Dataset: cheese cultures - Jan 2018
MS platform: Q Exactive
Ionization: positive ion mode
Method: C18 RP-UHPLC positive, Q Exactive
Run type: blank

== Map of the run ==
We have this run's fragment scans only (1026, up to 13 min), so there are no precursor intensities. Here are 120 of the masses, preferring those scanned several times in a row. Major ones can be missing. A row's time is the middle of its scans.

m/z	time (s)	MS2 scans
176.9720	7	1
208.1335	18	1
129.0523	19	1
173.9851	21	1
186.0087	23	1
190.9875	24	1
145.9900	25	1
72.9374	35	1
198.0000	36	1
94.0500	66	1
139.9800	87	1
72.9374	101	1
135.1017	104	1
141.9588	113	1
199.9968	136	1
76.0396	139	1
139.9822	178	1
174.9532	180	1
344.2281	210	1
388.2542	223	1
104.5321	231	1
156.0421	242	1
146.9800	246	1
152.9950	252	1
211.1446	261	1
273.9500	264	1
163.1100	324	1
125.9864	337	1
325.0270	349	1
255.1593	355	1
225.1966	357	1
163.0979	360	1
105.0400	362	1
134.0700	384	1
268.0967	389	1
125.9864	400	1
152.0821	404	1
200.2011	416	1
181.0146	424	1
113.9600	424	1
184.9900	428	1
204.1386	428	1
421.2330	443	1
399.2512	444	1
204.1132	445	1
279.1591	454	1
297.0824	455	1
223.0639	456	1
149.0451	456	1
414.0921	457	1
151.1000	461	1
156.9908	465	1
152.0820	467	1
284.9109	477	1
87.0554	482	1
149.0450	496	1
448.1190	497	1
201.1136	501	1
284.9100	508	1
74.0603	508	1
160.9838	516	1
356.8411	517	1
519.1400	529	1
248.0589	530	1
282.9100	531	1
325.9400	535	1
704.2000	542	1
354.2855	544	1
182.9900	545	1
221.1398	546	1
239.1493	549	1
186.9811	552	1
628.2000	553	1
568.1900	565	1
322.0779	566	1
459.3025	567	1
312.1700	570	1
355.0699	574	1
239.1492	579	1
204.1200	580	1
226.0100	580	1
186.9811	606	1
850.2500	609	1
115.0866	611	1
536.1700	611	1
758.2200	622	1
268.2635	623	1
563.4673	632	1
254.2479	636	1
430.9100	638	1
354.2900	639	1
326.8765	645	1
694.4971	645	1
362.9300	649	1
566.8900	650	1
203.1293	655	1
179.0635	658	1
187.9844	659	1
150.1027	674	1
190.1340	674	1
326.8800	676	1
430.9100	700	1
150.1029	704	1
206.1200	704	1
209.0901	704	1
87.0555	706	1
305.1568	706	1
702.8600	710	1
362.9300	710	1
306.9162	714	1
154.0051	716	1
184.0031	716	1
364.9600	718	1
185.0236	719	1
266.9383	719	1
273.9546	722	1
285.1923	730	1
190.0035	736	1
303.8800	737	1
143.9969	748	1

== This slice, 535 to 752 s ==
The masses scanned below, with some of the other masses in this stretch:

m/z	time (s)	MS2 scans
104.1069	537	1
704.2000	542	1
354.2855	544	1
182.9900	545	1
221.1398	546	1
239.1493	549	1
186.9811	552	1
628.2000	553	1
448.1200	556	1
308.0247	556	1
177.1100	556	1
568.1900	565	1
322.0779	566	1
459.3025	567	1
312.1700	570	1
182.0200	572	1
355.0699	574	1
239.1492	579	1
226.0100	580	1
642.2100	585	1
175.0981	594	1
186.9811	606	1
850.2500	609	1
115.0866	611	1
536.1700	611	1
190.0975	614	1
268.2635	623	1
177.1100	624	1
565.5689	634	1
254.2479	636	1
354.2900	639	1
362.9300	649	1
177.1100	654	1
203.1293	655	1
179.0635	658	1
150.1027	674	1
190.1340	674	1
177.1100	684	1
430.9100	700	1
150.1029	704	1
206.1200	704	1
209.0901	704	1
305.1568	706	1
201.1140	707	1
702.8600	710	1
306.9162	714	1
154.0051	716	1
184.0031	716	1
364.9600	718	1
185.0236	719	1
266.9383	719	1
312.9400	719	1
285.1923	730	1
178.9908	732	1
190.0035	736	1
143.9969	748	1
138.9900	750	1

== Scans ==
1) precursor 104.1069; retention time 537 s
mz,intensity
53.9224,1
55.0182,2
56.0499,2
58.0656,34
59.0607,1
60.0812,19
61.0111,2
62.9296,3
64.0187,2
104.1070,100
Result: [M]+ of C5H14NO, probably Choline, C[N+](C)(C)CCO.
Ranked candidates for C5H14NO [M]+: Choline, C[N+](C)(C)CCO: 0.75; not listed: 0.25
Annotated peaks: 56.0499 = C3H6N+; 58.0656 = C3H8N+ dimethyliminium; 60.0812 = C3H10N+ protonated trimethylamine; 104.1070 = C5H14NO+ precursor

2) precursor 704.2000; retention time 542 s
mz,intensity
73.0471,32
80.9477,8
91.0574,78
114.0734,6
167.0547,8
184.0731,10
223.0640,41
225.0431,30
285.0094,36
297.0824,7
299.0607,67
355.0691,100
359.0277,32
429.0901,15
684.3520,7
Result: Reads as siloxane background ion.

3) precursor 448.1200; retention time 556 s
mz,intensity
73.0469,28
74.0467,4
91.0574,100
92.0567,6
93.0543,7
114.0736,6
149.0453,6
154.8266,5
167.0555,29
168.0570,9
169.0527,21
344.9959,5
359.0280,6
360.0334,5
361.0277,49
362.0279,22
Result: Reads as metal adduct ion.

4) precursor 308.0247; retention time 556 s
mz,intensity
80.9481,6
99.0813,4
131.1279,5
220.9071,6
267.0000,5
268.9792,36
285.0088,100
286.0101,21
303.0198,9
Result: Reads as siloxane background ion.

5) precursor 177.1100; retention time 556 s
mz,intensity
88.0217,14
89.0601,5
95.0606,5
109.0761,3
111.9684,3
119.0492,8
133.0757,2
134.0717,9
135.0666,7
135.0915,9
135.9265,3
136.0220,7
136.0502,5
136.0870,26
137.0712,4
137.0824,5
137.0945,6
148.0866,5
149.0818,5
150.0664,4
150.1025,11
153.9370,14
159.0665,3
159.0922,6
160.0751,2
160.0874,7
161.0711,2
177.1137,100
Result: No formula scored well. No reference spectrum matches.

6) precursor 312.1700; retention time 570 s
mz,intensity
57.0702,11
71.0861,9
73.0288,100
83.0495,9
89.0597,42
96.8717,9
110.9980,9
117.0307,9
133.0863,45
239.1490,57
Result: No formula scored well. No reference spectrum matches.

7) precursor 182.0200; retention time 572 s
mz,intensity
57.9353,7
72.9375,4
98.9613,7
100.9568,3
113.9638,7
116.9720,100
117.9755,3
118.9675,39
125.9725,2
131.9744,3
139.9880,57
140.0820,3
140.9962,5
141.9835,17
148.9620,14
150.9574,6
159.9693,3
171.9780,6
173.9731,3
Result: Reads as inorganic or metal-containing ion.

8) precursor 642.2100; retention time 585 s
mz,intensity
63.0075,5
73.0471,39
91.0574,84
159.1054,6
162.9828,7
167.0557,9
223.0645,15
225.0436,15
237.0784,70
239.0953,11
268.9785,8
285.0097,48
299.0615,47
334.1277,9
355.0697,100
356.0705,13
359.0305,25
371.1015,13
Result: Reads as siloxane background ion.

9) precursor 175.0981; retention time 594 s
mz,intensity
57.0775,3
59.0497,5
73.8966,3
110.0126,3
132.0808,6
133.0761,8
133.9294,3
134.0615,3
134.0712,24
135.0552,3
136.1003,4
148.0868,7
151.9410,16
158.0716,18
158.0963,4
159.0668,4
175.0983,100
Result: The ion is C9H11N4+. This scan alone may not settle the call.
Annotated peaks: 133.0761 = C8H9N2+ (loss of CH2N2); 134.0712 = C7H8N3+ (loss of C2H3N); 148.0868 = C8H10N3+ (loss of HCN); 158.0716 = C9H8N3+ (loss of NH3); 159.0668 = C8H7N4+ (loss of CH4); 175.0983 = C9H11N4+ precursor

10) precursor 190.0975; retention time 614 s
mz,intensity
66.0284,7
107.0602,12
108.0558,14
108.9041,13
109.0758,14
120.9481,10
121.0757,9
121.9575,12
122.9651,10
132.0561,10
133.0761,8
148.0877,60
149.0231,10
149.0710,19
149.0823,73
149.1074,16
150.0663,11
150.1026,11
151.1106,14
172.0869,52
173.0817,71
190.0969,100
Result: Ion C10H12N3O+, likely [M+H]+ of C10H11N3O; structure open.

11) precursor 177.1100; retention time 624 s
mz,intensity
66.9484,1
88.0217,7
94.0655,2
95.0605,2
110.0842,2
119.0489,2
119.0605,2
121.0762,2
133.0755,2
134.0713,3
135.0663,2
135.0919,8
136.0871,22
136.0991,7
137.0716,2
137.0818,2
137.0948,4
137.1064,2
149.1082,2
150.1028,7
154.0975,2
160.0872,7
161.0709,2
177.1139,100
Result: No formula scored well. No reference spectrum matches.

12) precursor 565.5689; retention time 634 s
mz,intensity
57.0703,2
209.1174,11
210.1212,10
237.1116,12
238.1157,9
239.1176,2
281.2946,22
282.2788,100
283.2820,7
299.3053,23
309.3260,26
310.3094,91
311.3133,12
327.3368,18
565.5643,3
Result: [M+H]+ of C36H72N2O2; probably N-[2-(hexadecanoylamino)ethyl]octadecanamide, CCCCCCCCCCCCCCCCCC(=O)NCCNC(=O)CCCCCCCCCCCCCCC or a near isomer. Class: Fatty Acyls.
Annotated peaks: 281.2946 = C18H37N2+; 282.2788 = C18H36NO+; 299.3053 = C18H39N2O+; 309.3260 = C20H41N2+; 310.3094 = C20H40NO+; 327.3368 = C20H43N2O+; 565.5643 = C36H73N2O2+ precursor

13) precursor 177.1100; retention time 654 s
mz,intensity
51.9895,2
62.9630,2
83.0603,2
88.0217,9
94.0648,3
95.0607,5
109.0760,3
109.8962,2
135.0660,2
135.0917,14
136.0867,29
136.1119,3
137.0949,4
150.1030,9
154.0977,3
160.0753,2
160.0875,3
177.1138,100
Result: No formula scored well. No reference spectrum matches.

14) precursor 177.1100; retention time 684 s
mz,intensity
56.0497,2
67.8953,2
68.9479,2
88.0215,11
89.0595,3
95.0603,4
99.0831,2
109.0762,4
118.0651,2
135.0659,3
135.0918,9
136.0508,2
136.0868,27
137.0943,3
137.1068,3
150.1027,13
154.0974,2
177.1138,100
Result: No formula scored well. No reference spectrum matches.

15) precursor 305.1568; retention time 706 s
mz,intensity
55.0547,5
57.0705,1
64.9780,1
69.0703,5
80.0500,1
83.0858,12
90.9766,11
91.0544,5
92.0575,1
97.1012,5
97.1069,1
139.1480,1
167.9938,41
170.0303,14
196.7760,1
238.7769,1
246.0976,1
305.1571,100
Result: No formula scored well. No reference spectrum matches.

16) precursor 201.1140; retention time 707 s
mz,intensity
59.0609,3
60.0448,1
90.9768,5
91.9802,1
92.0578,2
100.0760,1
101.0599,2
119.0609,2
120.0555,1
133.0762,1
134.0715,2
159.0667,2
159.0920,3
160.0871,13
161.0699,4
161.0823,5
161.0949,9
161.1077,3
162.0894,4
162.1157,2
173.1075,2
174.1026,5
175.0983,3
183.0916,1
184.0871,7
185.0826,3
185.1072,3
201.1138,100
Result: Best ion formula, uncertain: C11H13N4+. This spectrum alone may not be enough to confirm it.
Annotated peaks: 59.0609 = C2H7N2+ (loss of C9H6N2); 119.0609 = C7H7N2+ (loss of C4H6N2); 120.0555 = C6H6N3+ (loss of C5H7N); 133.0762 = C8H9N2+ (loss of C3H4N2); 134.0715 = C7H8N3+ (loss of C4H5N); 159.0667 = C8H7N4+ (loss of C3H6); 159.0920 = C10H11N2+ (loss of CH2N2); 160.0871 = C9H10N3+ (loss of C2H3N); 161.0823 = C8H9N4+ (loss of C3H4); 161.0949 = C9H11N3+•; 161.1077 = C10H13N2+ (loss of CN2); 162.0894 = C8H10N4+•; 174.1026 = C10H12N3+ (loss of HCN); 175.0983 = C9H11N4+ (loss of C2H2); 184.0871 = C11H10N3+ (loss of NH3); 185.0826 = C10H9N4+ (loss of CH4); 201.1138 = C11H13N4+ precursor

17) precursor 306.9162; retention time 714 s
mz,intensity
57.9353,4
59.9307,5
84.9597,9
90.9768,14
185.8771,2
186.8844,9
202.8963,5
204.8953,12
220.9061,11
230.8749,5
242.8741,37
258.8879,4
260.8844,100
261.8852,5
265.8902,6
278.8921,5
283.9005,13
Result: Reads as inorganic or metal-containing ion.

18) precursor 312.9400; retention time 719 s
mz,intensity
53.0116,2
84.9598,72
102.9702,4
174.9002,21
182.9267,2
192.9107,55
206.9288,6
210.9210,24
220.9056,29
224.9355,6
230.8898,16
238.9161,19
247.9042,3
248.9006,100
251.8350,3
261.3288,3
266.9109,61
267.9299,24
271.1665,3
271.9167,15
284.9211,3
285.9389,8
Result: Reads as inorganic or metal-containing ion.

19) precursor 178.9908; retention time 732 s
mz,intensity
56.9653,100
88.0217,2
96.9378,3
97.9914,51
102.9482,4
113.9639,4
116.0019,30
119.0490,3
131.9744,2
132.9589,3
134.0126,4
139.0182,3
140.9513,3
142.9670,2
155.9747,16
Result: Reads as inorganic or metal-containing ion.

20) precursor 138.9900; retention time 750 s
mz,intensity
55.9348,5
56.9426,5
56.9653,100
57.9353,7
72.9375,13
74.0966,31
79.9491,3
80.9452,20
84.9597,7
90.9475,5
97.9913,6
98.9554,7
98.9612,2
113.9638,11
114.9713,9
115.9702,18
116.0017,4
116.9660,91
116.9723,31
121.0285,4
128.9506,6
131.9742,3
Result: Reads as inorganic or metal-containing ion.

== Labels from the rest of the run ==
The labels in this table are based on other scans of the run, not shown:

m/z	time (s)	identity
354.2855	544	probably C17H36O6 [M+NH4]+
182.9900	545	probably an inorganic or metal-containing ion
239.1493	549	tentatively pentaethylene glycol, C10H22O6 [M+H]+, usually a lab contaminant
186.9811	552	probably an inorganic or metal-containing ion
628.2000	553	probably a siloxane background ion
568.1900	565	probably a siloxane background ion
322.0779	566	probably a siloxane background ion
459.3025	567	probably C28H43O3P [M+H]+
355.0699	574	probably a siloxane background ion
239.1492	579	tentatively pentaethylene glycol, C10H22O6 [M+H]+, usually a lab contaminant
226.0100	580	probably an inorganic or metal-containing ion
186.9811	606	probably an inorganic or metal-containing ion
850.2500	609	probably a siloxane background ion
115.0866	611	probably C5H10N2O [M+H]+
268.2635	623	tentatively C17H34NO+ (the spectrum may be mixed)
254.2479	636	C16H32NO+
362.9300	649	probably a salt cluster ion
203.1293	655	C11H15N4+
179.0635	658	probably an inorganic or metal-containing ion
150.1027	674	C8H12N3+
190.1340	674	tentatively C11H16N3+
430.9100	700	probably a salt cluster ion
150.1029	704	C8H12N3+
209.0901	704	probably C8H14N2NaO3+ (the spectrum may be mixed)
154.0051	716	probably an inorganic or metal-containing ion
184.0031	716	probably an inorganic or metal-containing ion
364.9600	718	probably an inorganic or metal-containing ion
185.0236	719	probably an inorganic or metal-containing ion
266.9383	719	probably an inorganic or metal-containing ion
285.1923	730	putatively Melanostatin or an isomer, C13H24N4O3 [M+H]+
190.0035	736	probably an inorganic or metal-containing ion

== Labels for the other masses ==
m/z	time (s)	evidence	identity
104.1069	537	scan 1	likely Choline, C5H14NO [M]+
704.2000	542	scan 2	probably a siloxane background ion
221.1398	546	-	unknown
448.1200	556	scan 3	probably a metal adduct ion
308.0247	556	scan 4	probably a siloxane background ion
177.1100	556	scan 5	unknown
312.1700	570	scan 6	unknown
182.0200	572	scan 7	probably an inorganic or metal-containing ion
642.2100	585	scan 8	probably a siloxane background ion
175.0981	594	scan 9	probably C9H11N4+
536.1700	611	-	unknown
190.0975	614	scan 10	probably C10H11N3O [M+H]+
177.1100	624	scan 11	unknown
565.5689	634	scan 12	likely N-[2-(hexadecanoylamino)ethyl]octadecanamide or an isomer, C36H72N2O2 [M+H]+, usually a lab contaminant
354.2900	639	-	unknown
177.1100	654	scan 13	unknown
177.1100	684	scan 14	unknown
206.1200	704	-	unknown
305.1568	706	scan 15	unknown
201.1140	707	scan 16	tentatively C11H13N4+
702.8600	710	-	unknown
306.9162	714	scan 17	probably an inorganic or metal-containing ion
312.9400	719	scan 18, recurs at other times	probably an inorganic or metal-containing ion (perhaps background, or a peak's tail)
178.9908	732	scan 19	probably an inorganic or metal-containing ion
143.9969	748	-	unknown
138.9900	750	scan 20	probably an inorganic or metal-containing ion